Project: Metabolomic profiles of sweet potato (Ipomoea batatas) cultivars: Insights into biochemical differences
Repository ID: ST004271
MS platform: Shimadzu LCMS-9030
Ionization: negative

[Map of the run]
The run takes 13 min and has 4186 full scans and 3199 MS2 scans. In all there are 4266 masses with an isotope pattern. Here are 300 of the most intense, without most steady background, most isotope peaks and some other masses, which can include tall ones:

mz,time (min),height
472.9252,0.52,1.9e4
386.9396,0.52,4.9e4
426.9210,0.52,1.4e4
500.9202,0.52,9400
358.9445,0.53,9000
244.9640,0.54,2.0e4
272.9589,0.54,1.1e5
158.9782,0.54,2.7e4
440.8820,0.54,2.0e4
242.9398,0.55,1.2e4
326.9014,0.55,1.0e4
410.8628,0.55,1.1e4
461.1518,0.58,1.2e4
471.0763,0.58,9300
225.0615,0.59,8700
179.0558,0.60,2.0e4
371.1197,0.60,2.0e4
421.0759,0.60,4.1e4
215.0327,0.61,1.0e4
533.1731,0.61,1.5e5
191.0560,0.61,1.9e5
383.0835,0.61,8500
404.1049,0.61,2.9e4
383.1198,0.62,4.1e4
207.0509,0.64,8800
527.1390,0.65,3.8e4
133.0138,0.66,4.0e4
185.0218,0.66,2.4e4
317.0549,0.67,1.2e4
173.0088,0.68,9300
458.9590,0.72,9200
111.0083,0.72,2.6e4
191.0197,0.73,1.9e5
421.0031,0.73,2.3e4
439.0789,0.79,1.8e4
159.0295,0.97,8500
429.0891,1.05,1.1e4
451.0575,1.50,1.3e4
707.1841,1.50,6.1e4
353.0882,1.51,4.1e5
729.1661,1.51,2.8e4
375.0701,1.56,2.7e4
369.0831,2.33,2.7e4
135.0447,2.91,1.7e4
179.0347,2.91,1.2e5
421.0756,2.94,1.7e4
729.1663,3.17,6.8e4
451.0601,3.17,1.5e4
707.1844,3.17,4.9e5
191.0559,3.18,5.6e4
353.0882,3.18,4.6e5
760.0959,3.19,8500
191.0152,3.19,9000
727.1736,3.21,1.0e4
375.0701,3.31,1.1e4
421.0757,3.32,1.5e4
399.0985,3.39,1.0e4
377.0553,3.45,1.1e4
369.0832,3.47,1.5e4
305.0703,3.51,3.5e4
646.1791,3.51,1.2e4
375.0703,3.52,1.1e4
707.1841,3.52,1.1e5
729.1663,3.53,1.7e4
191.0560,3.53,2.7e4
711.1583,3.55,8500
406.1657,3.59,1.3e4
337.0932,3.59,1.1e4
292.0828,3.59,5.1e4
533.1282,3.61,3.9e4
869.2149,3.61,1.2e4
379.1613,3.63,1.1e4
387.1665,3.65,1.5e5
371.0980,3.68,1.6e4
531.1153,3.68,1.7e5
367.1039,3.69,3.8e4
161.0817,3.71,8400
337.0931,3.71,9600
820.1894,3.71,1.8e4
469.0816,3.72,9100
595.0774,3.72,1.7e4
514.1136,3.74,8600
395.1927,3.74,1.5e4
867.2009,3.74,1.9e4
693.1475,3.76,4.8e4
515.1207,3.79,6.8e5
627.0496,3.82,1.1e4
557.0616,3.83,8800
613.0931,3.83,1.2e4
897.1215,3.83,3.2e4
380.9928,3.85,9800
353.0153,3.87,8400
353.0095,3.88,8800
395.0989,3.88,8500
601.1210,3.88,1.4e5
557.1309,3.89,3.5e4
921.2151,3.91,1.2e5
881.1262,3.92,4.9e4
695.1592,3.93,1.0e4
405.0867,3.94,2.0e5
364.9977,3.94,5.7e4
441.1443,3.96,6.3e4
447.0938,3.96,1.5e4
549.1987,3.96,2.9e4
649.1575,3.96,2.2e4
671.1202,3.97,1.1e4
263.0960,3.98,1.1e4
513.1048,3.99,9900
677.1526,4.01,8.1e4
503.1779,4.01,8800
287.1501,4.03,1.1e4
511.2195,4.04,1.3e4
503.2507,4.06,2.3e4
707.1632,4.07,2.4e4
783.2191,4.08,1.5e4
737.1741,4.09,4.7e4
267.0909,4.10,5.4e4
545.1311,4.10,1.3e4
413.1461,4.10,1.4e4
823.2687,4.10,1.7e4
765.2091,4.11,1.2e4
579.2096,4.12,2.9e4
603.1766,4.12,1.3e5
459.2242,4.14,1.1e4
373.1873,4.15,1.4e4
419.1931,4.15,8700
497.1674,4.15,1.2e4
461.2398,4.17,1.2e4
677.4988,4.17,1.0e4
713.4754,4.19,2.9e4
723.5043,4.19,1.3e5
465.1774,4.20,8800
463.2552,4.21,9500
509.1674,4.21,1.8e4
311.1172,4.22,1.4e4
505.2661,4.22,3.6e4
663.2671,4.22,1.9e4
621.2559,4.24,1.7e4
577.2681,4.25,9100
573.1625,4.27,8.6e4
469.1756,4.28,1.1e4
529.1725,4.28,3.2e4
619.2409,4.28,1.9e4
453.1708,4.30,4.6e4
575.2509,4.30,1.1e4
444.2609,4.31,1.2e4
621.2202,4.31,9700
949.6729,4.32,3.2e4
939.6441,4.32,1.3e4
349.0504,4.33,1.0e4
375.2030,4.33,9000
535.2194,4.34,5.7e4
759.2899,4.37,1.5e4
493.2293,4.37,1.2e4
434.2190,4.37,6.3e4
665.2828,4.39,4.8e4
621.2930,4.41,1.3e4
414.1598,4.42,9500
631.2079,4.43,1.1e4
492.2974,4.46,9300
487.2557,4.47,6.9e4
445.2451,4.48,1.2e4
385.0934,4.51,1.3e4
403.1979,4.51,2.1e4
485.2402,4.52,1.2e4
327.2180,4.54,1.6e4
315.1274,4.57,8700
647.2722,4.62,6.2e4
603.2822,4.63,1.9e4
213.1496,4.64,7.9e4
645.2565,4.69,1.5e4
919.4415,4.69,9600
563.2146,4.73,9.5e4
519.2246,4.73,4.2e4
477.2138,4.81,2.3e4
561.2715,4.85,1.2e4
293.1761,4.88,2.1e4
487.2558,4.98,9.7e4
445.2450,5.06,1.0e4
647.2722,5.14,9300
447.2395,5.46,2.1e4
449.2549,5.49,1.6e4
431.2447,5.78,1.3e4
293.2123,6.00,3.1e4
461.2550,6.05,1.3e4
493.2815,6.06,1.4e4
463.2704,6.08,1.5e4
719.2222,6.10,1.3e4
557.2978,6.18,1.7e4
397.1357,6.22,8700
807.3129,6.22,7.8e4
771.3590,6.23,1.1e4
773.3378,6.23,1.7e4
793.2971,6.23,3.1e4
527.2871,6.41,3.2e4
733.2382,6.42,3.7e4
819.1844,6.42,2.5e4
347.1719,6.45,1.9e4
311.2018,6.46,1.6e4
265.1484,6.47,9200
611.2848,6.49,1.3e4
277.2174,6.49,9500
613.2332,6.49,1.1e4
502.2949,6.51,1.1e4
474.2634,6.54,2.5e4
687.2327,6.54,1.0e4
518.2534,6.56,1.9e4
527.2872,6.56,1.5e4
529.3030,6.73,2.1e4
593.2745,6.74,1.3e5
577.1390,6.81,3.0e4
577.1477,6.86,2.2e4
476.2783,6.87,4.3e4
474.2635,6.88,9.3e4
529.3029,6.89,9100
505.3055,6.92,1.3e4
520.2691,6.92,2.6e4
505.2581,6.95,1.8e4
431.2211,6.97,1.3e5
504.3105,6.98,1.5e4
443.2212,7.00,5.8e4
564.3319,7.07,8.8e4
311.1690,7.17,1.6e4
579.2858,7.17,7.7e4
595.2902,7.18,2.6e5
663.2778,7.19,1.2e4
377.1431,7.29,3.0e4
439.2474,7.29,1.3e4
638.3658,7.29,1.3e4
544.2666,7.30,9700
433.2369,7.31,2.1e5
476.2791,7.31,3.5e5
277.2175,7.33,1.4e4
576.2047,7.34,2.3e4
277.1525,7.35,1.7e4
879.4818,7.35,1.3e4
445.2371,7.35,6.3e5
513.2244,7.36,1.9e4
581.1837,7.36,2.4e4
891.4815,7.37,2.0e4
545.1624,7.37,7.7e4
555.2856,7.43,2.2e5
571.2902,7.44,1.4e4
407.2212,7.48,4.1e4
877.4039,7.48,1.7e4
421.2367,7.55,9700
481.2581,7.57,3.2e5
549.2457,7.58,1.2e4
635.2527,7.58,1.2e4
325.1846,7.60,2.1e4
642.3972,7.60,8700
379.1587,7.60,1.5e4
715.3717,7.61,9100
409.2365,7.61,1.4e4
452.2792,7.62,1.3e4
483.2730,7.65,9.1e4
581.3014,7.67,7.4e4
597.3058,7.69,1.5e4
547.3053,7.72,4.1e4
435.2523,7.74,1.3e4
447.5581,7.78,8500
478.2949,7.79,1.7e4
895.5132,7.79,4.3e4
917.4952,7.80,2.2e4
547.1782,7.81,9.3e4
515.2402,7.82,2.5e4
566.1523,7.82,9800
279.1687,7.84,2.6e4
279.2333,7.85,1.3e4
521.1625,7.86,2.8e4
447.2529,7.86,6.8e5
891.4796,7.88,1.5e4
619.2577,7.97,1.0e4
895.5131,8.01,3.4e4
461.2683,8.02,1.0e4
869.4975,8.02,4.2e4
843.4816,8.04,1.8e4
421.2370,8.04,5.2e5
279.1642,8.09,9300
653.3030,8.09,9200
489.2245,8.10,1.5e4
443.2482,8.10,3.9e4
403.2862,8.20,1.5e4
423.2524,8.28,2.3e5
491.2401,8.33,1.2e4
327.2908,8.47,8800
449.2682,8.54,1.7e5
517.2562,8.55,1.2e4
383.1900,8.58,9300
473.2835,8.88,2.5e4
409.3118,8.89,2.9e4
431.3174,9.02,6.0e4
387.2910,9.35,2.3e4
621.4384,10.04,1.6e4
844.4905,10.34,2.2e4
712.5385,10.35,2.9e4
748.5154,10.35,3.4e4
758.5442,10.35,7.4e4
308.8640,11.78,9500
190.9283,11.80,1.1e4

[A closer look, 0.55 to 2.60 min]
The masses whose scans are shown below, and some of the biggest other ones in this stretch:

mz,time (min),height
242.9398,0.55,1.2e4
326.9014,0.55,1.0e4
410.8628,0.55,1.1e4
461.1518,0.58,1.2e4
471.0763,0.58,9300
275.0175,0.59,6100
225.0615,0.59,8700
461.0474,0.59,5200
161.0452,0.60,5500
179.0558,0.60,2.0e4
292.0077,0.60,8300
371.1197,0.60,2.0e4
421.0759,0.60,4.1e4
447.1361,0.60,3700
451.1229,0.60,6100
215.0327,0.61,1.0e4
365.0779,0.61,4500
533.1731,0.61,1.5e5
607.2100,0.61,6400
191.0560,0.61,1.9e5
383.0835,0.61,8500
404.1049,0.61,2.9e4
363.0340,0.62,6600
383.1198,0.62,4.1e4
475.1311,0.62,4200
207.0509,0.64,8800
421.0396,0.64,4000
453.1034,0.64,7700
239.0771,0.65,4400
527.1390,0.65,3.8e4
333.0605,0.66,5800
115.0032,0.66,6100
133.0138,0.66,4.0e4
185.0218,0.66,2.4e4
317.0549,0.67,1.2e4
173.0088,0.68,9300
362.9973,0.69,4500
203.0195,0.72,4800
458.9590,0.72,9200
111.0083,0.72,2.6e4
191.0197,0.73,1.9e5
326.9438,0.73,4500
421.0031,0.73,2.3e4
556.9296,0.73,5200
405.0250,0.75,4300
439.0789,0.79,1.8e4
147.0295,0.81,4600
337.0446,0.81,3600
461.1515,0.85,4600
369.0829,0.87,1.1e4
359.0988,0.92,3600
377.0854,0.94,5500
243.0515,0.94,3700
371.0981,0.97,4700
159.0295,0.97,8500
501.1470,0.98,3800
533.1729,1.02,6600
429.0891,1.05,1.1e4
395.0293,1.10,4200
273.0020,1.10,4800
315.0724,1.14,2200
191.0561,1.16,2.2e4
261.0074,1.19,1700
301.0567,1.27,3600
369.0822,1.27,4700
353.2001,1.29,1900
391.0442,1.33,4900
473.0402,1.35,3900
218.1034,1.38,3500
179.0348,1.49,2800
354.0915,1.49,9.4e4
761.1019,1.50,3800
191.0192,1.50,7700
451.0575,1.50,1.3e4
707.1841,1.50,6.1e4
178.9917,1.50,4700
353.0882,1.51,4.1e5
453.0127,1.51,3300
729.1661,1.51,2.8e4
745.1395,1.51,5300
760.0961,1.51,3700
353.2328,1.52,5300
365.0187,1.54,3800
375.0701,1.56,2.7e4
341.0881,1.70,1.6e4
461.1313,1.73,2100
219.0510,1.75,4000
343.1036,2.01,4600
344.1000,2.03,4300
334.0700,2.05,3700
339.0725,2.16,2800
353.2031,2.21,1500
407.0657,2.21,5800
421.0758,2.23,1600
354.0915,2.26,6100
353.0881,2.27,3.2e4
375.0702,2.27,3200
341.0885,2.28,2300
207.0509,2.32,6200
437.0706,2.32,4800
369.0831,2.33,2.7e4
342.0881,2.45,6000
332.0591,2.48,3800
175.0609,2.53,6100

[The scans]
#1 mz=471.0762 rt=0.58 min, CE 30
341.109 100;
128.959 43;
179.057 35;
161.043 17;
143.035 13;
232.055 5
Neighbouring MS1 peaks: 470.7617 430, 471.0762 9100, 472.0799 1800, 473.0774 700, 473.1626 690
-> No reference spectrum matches. Tentative formulas, best first: C15H23N2O11S2-, score 0.83. If right, neutral C15H24N2O11S2, [M-H]-. If C15H23N2O11S2-: peaks explained: 341.109 C12H21O11-, 161.043 C10H9S-, 143.035 C6H7O4-, 128.959 C3HN2S2-.

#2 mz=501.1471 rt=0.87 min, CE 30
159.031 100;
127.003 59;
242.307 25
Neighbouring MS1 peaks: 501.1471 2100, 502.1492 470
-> Best ion formula, uncertain: C18H29O16-. This scan alone may not settle the call.

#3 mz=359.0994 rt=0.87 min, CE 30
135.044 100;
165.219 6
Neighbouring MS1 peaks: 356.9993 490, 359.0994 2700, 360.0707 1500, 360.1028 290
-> [M-H]- of C15H20O10; a weak lead is O=C(O)C(O)Cc1ccc(OC2OC(CO)C(O)C(O)C2O)c(O)c1 or something close to it. This scan alone may not settle the call.
Annotated peaks: m/z 135.044 C8H7O2-

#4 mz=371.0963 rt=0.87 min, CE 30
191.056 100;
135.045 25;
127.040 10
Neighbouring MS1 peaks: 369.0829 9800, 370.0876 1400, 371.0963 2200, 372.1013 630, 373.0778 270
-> Likely formula C16H20O10 ([M-H]-, ion C16H19O10-).
Annotated peaks: m/z 191.056 C7H11O6- | m/z 135.045 C8H7O2- | m/z 127.040 C6H7O3-
Possible structures for C16H20O10 [M-H]- (probability): O=C(CC(O)c1ccc(O)c(O)c1)OC1CC(O)(C(=O)O)CC(O)C1O, p=0.25 | O=C(O)C(Cc1ccc(O)c(O)c1)OC1CC(O)(C(=O)O)CC(O)C1O, p=0.03 | none of these, p=0.72

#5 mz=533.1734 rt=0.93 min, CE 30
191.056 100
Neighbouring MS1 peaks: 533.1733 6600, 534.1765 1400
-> Best ion formula, uncertain: C19H33O17-. This scan alone may not settle the call.
Annotated peaks: m/z 191.056 C7H11O6-

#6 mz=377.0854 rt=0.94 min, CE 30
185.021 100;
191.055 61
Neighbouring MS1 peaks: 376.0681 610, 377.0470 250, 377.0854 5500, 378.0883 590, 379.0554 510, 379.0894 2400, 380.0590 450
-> Best ion formula, uncertain: C11H22O12P-. This scan alone may not settle the call.
Annotated peaks: m/z 191.055 C7H11O6- | m/z 185.021 C4H10O6P-

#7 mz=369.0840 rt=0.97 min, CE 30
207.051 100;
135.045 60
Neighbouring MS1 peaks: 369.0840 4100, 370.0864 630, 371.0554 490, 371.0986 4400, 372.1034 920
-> Likely formula C16H18O10 ([M-H]-, ion C16H17O10-).
Annotated peaks: m/z 207.051 C7H11O7- | m/z 135.045 C8H7O2-
Possible structures for C16H18O10 [M-H]- (probability): O=C(C=Cc1ccc(O)c(O)c1)OC1CC(O)(C(=O)O)C(O)C(O)C1O, p=0.21 | O=C(C=Cc1ccc(O)c(O)c1)OC1C(O)C(O)CC(O)(C(=O)O)C1O (in silico), p=0.09 | none of these, p=0.70

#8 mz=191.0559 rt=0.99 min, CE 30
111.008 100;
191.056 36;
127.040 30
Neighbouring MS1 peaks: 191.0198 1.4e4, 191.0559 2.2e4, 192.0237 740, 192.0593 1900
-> [M-H]- of C7H12O6; best candidate, uncertain: Quinic acid, O=C(O)C1(O)CC(O)C(O)C(O)C1.
Annotated peaks: m/z 191.056 C7H11O6- precursor | m/z 127.040 C6H7O3- | m/z 111.008 C5H3O3-
Possible structures for C7H12O6 [M-H]- (probability): Quinic acid, O=C(O)C1(O)CC(O)C(O)C(O)C1, p=0.56 | none of these, p=0.44

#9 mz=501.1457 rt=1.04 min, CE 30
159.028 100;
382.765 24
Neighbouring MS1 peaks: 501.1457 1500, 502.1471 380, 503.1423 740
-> Best ion formula, uncertain: C18H29O16-. This scan alone may not settle the call. Much of the strong signal is not assigned to this ion.

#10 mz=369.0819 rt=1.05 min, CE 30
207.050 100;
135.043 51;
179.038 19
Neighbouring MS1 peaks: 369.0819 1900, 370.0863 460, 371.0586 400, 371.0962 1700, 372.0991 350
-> Likely formula C16H18O10 ([M-H]-, ion C16H17O10-). This scan alone may not settle the call.
Annotated peaks: m/z 207.050 C7H11O7-
Possible structures for C16H18O10 [M-H]- (probability): O=C(C=Cc1ccc(O)c(O)c1)OC1CC(O)(C(=O)O)C(O)C(O)C1O, p=0.20 | O=C(C=Cc1ccc(O)c(O)c1)OC1C(O)C(O)CC(O)(C(=O)O)C1O (in silico), p=0.06 | none of these, p=0.74

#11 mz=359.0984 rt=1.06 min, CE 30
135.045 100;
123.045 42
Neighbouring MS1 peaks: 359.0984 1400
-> Likely formula C15H20O10 ([M-H]-, ion C15H19O10-). This scan alone may not settle the call.
Annotated peaks: m/z 135.045 C8H7O2- | m/z 123.045 C7H7O2-

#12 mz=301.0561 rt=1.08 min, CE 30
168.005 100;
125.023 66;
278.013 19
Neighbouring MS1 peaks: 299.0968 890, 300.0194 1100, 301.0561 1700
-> Best ion formula, uncertain: C12H13O9-. This scan alone may not settle the call. Much of the strong signal is not assigned to this ion.

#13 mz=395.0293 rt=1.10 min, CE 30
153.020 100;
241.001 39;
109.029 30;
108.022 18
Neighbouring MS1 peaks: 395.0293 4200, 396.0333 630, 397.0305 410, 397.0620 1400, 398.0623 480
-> Ion formula C13H15O12S-; adduct and structure open.
Annotated peaks: m/z 241.001 C6H9O8S- | m/z 153.020 C7H5O4- | m/z 109.029 C6H5O2- | m/z 108.022 C6H4O2-•

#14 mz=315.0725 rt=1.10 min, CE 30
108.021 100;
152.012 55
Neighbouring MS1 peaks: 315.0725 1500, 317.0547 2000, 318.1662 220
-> Likely gentisic acid 5-O-beta-glucoside, O=C(O)c1cc(OC2OC(CO)C(O)C(O)C2O)ccc1O or a close isomer (C13H16O9, [M-H]-).
Annotated peaks: m/z 152.012 C7H4O4-• | m/z 108.021 C6H4O2-•
Possible structures for C13H16O9 [M-H]- (probability): gentisic acid 5-O-beta-glucoside, O=C(O)c1cc(OC2OC(CO)C(O)C(O)C2O)ccc1O, p=0.18 | 2,5-dihydroxybenzoic acid 2-O-glucoside, O=C(O)c1cc(O)ccc1OC1OC(CO)C(O)C(O)C1O, p=0.04 | none of these, p=0.78

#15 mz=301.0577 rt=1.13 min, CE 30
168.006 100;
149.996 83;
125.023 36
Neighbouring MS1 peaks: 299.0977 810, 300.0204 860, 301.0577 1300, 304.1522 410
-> Likely formula C12H14O9 ([M-H]-, ion C12H13O9-).
Annotated peaks: m/z 168.006 C7H4O5-•

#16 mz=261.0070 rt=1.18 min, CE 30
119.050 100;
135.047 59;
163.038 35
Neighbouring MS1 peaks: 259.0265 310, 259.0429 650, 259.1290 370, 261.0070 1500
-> Best ion formula, uncertain: C9H9O7S-. This scan alone may not settle the call.
Annotated peaks: m/z 119.050 C8H7O-
Possible structures for C9H10O7S [M-H]- (probability): Dihydro caffeic acid 3-O-sulfate, O=C(O)CCc1ccc(O)c(OS(=O)(=O)O)c1, p=0.09 | Tichocarpol A, O=C(O)C(Cc1ccc(O)cc1)OS(=O)(=O)O, p=0.03 | none of these, p=0.88

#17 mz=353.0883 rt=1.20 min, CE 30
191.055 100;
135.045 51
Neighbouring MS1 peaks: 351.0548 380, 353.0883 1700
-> [M-H]- of C16H18O9, probably Chlorogenic Acid, O=C(C=Cc1ccc(O)c(O)c1)OC1CC(O)(C(=O)O)CC(O)C1O.
Annotated peaks: m/z 191.055 C7H11O6- quinate | m/z 135.045 C8H7O2-
Possible structures for C16H18O9 [M-H]- (probability): Chlorogenic Acid, O=C(C=Cc1ccc(O)c(O)c1)OC1CC(O)(C(=O)O)CC(O)C1O, p=0.84 | Cryptochlorogenic acid, O=C(C=Cc1ccc(O)c(O)c1)OC1C(O)CC(O)(C(=O)O)CC1O, p=0.04 | none of these, p=0.12

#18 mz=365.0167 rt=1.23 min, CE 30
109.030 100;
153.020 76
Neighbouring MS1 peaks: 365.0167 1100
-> Best ion formula, uncertain: C12H13O11S-. This scan alone may not settle the call.

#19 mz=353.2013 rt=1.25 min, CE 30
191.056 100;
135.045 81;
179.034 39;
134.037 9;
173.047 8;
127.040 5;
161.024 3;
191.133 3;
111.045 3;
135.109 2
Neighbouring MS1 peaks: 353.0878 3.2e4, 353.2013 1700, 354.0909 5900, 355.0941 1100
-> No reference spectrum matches. Tentative formulas, best first: C16H33O6S-, score 0.42. The spectrum may be mixed.

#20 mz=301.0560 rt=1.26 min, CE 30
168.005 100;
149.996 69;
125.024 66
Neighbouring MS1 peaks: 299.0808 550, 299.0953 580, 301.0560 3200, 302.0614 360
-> Likely formula C12H14O9 ([M-H]-, ion C12H13O9-).
Annotated peaks: m/z 168.005 C7H4O5-• | m/z 125.024 C6H5O3-

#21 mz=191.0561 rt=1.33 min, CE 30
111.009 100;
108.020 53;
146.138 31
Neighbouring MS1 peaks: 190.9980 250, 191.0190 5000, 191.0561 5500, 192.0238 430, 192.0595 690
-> Ion formula C7H11O6-; adduct and structure open. Possibly formed in the source.
Annotated peaks: m/z 111.009 C5H3O3-

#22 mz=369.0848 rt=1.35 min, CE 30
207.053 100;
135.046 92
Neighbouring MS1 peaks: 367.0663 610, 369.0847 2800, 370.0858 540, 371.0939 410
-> Ion formula C16H17O10-; adduct and structure open. This scan alone may not settle the call. Much of the strong signal is not assigned to this ion.

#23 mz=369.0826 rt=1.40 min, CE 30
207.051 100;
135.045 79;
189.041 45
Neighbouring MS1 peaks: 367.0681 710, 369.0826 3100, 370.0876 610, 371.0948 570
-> Likely formula C16H18O10 ([M-H]-, ion C16H17O10-). This scan alone may not settle the call.
Annotated peaks: m/z 207.051 C7H11O7- | m/z 189.041 C7H9O6- | m/z 135.045 C8H7O2-
Possible structures for C16H18O10 [M-H]- (probability): O=C(C=Cc1ccc(O)c(O)c1)OC1CC(O)(C(=O)O)C(O)C(O)C1O, p=0.20 | O=C(C=Cc1ccc(O)c(O)c1)OC1C(O)C(O)CC(O)(C(=O)O)C1O (in silico), p=0.06 | none of these, p=0.74

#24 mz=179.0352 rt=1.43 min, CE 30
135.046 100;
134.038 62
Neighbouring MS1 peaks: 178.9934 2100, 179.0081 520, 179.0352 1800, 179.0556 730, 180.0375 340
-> Ion formula C9H7O4-; adduct and structure open. Possibly formed in the source. The spectrum may be mixed.

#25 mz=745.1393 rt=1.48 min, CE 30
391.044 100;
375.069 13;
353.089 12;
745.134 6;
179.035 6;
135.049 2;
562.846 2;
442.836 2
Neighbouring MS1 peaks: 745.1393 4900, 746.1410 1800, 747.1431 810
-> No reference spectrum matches. Tentative formulas, best first: C23H39O23P2-, score 0.49.

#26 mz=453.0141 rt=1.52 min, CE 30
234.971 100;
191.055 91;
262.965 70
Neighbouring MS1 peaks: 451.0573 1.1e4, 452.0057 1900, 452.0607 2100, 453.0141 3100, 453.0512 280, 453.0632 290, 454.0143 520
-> Reads as inorganic or metal-containing ion. This scan alone may not settle the call.

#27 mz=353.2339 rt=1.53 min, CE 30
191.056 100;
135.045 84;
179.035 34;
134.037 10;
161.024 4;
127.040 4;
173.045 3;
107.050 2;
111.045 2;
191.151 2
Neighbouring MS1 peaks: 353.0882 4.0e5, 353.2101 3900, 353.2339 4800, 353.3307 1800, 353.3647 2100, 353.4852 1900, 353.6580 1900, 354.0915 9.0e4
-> Ion formula C20H33O5-; adduct and structure open. The spectrum may be mixed.
Annotated peaks: m/z 179.035 C9H7O4- | m/z 135.045 C8H7O2-
Possible structures for C20H34O5 [M-H]- (probability): CC1CCC2(CO)C(C(=O)O)=CCCC2C1(C)CCC(CO)CCO, p=0.27 | none of these, p=0.73

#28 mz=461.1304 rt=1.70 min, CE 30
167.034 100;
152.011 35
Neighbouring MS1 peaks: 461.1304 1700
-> Likely formula C19H26O13 ([M-H]-, ion C19H25O13-).
Annotated peaks: m/z 167.034 C8H7O4- | m/z 152.011 C7H4O4-•

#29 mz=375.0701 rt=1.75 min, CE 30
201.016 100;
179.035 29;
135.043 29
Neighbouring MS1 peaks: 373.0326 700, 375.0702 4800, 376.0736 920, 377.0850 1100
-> This mass peaks at the same time as that of scan 17, and the two masses fit one molecule, C16H18O9, as [M-H]- there and [M+Na-2H]- here. Likely Chlorogenic Acid, O=C(C=Cc1ccc(O)c(O)c1)OC1CC(O)(C(=O)O)CC(O)C1O or a close isomer (C16H18O9, [M+Na-2H]-). Class: Cinnamic acids and derivatives. Another ion of the same compound would help confirm this.
Annotated peaks: m/z 201.016 C9H6NaO4- | m/z 179.035 C9H7O4- | m/z 135.043 C6H8NaO2-

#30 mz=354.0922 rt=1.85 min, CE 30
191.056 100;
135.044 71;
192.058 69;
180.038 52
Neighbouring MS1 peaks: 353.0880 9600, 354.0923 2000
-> [M-H]- of C16H18O9, probably Chlorogenic Acid, O=C(C=Cc1ccc(O)c(O)c1)OC1CC(O)(C(=O)O)CC(O)C1O. Class: Cinnamic acids and derivatives. The selected precursor is its M+1 isotope peak.

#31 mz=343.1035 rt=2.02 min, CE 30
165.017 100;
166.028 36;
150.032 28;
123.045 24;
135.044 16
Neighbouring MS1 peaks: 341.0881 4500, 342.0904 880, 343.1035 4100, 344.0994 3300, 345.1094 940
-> Best ion formula, uncertain: C15H19O9-. This scan alone may not settle the call.

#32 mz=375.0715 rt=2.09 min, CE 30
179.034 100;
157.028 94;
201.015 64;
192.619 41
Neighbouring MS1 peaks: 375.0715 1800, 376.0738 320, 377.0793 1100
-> [M+Na-2H]- of C16H18O9, probably Chlorogenic Acid, O=C(C=Cc1ccc(O)c(O)c1)OC1CC(O)(C(=O)O)CC(O)C1O. Another ion of the same compound would help confirm this.
Annotated peaks: m/z 179.034 C9H7O4- caffeate | m/z 157.028 C8H6NaO2-

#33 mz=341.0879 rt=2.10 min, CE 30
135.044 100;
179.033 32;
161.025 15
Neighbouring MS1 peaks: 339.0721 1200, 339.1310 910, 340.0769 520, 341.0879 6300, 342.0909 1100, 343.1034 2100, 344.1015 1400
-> Likely Caffeic acid hexoside, O=C(C=Cc1ccc(O)c(O)c1)OC1OC(CO)C(O)C(O)C1O or a close isomer (C15H18O9, [M-H]-).
Annotated peaks: m/z 161.025 C9H5O3- | m/z 135.044 C8H7O2-
Possible structures for C15H18O9 [M-H]- (probability): Caffeic acid hexoside, O=C(C=Cc1ccc(O)c(O)c1)OC1OC(CO)C(O)C(O)C1O, p=0.13 | O=C(C=Cc1ccc(O)c(O)c1)OC1C(O)C(O)C(O)C(O)C1O, p=0.05 | O=CC(OC(=O)C=Cc1ccc(O)c(O)c1)C(O)C(O)C(O)CO, p=0.05 | Glucocaffeic acid, O=C(O)C=Cc1ccc(OC2OC(CO)C(O)C(O)C2O)c(O)c1, p=0.04 | Caffeic acid 3-glucoside, O=C(O)C=Cc1ccc(O)c(OC2OC(CO)C(O)C(O)C2O)c1, p=0.03 | none of these, p=0.70

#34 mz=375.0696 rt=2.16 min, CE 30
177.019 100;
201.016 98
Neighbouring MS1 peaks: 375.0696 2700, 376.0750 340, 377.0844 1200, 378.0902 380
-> [M+Na-2H]- of C16H18O9; best candidate, uncertain: Cryptochlorogenic acid, O=C(C=Cc1ccc(O)c(O)c1)OC1C(O)CC(O)(C(=O)O)CC1O. Another ion of the same compound would help confirm this.
Annotated peaks: m/z 201.016 C9H6NaO4- | m/z 177.019 C9H5O4-

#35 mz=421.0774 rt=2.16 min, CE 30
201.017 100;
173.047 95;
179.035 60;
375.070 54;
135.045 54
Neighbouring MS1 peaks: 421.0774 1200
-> Best ion formula, uncertain: C17H18NaO11-. Another ion of the same compound would help confirm this.
Annotated peaks: m/z 375.070 C16H16NaO9- | m/z 201.017 C9H6NaO4- | m/z 179.035 C9H7O4- | m/z 135.045 C8H7O2-

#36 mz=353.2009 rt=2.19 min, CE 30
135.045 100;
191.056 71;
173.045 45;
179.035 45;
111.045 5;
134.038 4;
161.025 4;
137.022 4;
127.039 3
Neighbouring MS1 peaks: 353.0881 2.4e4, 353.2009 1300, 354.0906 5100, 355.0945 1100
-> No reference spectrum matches. Tentative formulas, best first: C16H33O6S-, score 0.89. If right, neutral C16H34O6S, [M-H]-. If C16H33O6S-: assigned product ions: 191.056 C7H11O6-, 173.045 C7H9O5-, 135.045 C8H7O2-, 111.045 C6H7O2-. The spectrum may be mixed.

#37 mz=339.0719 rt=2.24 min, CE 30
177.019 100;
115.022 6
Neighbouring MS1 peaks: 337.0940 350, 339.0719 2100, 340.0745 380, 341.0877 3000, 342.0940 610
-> [M-H]- of C15H16O9; a weak lead is Esculin, O=c1ccc2cc(OC3OC(CO)C(O)C(O)C3O)c(O)cc2o1 or something close to it. Class: Coumarins and derivatives. This scan alone may not settle the call.
Annotated peaks: m/z 177.019 C9H5O4-
Possible structures for C15H16O9 [M-H]- (probability): Esculin, O=c1ccc2cc(OC3OC(CO)C(O)C(O)C3O)c(O)cc2o1, p=0.44 | Daphnin, O=c1ccc2ccc(OC3OC(CO)C(O)C(O)C3O)c(O)c2o1, p=0.05 | O=c1ccc2c(O)cc(OC3OC(CO)C(O)C(O)C3O)cc2o1, p=0.05 | none of these, p=0.46

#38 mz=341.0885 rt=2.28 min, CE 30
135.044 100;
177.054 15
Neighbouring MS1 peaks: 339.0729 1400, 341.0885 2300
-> Likely formula C15H18O9 ([M-H]-, ion C15H17O9-). This scan alone may not settle the call.
Annotated peaks: m/z 135.044 C8H7O2-
Possible structures for C15H18O9 [M-H]- (probability): Caffeic acid hexoside, O=C(C=Cc1ccc(O)c(O)c1)OC1OC(CO)C(O)C(O)C1O, p=0.28 | Caffeic acid 3-glucoside, O=C(O)C=Cc1ccc(O)c(OC2OC(CO)C(O)C(O)C2O)c1, p=0.07 | O=C(O)C=Cc1cc(O)cc(OC2OC(CO)C(O)C(O)C2O)c1, p=0.03 | Glucocaffeic acid, O=C(O)C=Cc1ccc(OC2OC(CO)C(O)C(O)C2O)c(O)c1, p=0.03 | none of these, p=0.59

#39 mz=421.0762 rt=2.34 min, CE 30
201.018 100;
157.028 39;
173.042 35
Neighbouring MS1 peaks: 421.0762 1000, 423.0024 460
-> Best ion formula, uncertain: C17H18NaO11-. Another ion of the same compound would help confirm this.

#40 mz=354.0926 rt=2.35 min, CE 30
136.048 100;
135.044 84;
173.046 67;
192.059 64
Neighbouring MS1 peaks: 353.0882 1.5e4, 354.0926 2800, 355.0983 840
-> Ion formula C16H17O9-; adduct and structure open. The selected precursor is its M+1 isotope peak.

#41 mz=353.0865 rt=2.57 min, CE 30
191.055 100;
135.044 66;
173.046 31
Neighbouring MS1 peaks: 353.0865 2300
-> Chlorogenic Acid, O=C(C=Cc1ccc(O)c(O)c1)OC1CC(O)(C(=O)O)CC(O)C1O or a close isomer (C16H18O9, [M-H]-).
Annotated peaks: m/z 191.055 C7H11O6- | m/z 173.046 C7H9O5-
Possible structures for C16H18O9 [M-H]- (probability): Chlorogenic Acid, O=C(C=Cc1ccc(O)c(O)c1)OC1CC(O)(C(=O)O)CC(O)C1O, p=0.46 | Cryptochlorogenic acid, O=C(C=Cc1ccc(O)c(O)c1)OC1C(O)CC(O)(C(=O)O)CC1O, p=0.12 | none of these, p=0.42

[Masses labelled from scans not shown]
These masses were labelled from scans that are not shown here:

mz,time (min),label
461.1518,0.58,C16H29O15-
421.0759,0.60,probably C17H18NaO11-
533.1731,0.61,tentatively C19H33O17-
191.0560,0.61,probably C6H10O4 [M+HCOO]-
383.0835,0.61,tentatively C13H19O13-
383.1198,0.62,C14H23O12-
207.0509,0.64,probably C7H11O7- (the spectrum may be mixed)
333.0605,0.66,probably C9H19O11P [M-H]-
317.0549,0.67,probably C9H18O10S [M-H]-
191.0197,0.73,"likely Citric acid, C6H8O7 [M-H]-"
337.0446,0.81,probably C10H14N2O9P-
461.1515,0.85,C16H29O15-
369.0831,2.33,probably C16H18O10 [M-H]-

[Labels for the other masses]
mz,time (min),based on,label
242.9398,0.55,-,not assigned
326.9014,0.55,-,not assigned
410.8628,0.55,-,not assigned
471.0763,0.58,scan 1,not assigned
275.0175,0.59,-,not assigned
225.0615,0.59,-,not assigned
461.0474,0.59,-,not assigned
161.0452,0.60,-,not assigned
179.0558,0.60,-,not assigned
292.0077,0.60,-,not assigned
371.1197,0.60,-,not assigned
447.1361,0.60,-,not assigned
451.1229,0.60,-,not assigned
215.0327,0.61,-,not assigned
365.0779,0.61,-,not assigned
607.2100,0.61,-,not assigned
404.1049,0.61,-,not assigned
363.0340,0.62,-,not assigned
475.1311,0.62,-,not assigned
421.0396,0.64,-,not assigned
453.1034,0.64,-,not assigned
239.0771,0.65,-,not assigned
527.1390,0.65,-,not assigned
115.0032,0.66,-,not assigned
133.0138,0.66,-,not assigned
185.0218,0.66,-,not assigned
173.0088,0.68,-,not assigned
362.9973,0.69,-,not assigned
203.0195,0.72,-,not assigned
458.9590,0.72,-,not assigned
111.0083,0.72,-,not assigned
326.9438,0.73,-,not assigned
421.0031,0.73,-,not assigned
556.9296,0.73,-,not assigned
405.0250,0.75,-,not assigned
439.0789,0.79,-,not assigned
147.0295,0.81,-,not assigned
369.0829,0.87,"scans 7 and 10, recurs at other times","probably C16H18O10 [M-H]- (perhaps background, or a peak's tail)"
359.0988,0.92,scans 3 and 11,"tentatively O=C(O)C(O)Cc1ccc(OC2OC(CO)C(O)C(O)C2O)c(O)c1 or an isomer, C15H20O10 [M-H]-"
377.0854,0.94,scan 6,tentatively C11H22O12P-
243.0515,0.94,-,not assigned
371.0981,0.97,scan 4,probably C16H20O10 [M-H]-
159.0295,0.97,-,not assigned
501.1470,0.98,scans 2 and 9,tentatively C18H29O16-
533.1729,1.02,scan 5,tentatively C19H33O17-
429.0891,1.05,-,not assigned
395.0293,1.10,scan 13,C13H15O12S-
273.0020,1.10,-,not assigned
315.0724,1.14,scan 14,"likely gentisic acid 5-O-beta-glucoside or an isomer, C13H16O9 [M-H]-"
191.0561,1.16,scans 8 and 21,"tentatively Quinic acid, C7H12O6 [M-H]-"
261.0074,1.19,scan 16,tentatively C9H9O7S-
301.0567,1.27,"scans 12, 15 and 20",probably C12H14O9 [M-H]-
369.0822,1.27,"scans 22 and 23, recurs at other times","probably C16H18O10 [M-H]- (perhaps background, or a peak's tail)"
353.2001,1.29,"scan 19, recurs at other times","not assigned (perhaps background, or a peak's tail)"
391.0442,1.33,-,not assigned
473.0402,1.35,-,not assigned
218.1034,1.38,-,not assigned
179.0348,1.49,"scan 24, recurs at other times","probably C9H7O4- (the spectrum may be mixed) (perhaps background, or a peak's tail)"
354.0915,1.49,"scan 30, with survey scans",probably an isotope peak of 353.0882
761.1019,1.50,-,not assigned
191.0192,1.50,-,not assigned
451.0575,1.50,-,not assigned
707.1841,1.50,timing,probably [2M-H]- of the molecule that gives 353.0882 (likely Chlorogenic Acid)
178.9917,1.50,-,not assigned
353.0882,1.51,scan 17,"likely Chlorogenic Acid, C16H18O9 [M-H]-"
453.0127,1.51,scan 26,probably an inorganic or metal-containing ion
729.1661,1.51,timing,probably [2M+Na-2H]- of the molecule that gives 353.0882 (likely Chlorogenic Acid)
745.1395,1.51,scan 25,not assigned
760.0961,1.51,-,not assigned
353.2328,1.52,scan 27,C20H33O5- (the spectrum may be mixed)
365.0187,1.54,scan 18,tentatively C12H13O11S-
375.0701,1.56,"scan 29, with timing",probably [M+Na-2H]- of the molecule that gives 353.0882 (likely Chlorogenic Acid)
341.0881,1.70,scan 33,"likely Caffeic acid hexoside or an isomer, C15H18O9 [M-H]-"
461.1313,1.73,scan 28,probably C19H26O13 [M-H]-
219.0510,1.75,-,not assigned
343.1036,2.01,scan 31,tentatively C15H19O9-
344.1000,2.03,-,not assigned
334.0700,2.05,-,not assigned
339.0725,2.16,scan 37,"tentatively Esculin or an isomer, C15H16O9 [M-H]-"
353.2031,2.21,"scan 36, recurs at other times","not assigned (perhaps background, or a peak's tail)"
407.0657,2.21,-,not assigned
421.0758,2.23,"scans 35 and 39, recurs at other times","tentatively C17H18NaO11- (perhaps background, or a peak's tail)"
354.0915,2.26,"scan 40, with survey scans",probably an isotope peak of 353.0881
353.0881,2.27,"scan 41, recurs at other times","Chlorogenic Acid or an isomer, C16H18O9 [M-H]- (perhaps background, or a peak's tail)"
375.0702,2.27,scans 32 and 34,"likely Chlorogenic Acid, C16H18O9 [M+Na-2H]-"
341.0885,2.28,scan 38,probably C15H18O9 [M-H]-
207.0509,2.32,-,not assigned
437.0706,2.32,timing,probably [M-H+HCOONa]- of the molecule that gives 369.0831 (C16H18O10)
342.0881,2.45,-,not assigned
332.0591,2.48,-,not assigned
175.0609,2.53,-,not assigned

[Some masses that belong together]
- At 1.51 min, 4 masses probably come from one molecule, likely Chlorogenic Acid (C16H18O9): 353.0882 [M-H]-, 375.0701 [M+Na-2H]-, 707.1841 [2M-H]- and 729.1661 [2M+Na-2H]-.
- At 2.33 min, 2 masses probably come from one molecule, C16H18O10: 369.0831 [M-H]- and 437.0706 [M-H+HCOONa]-.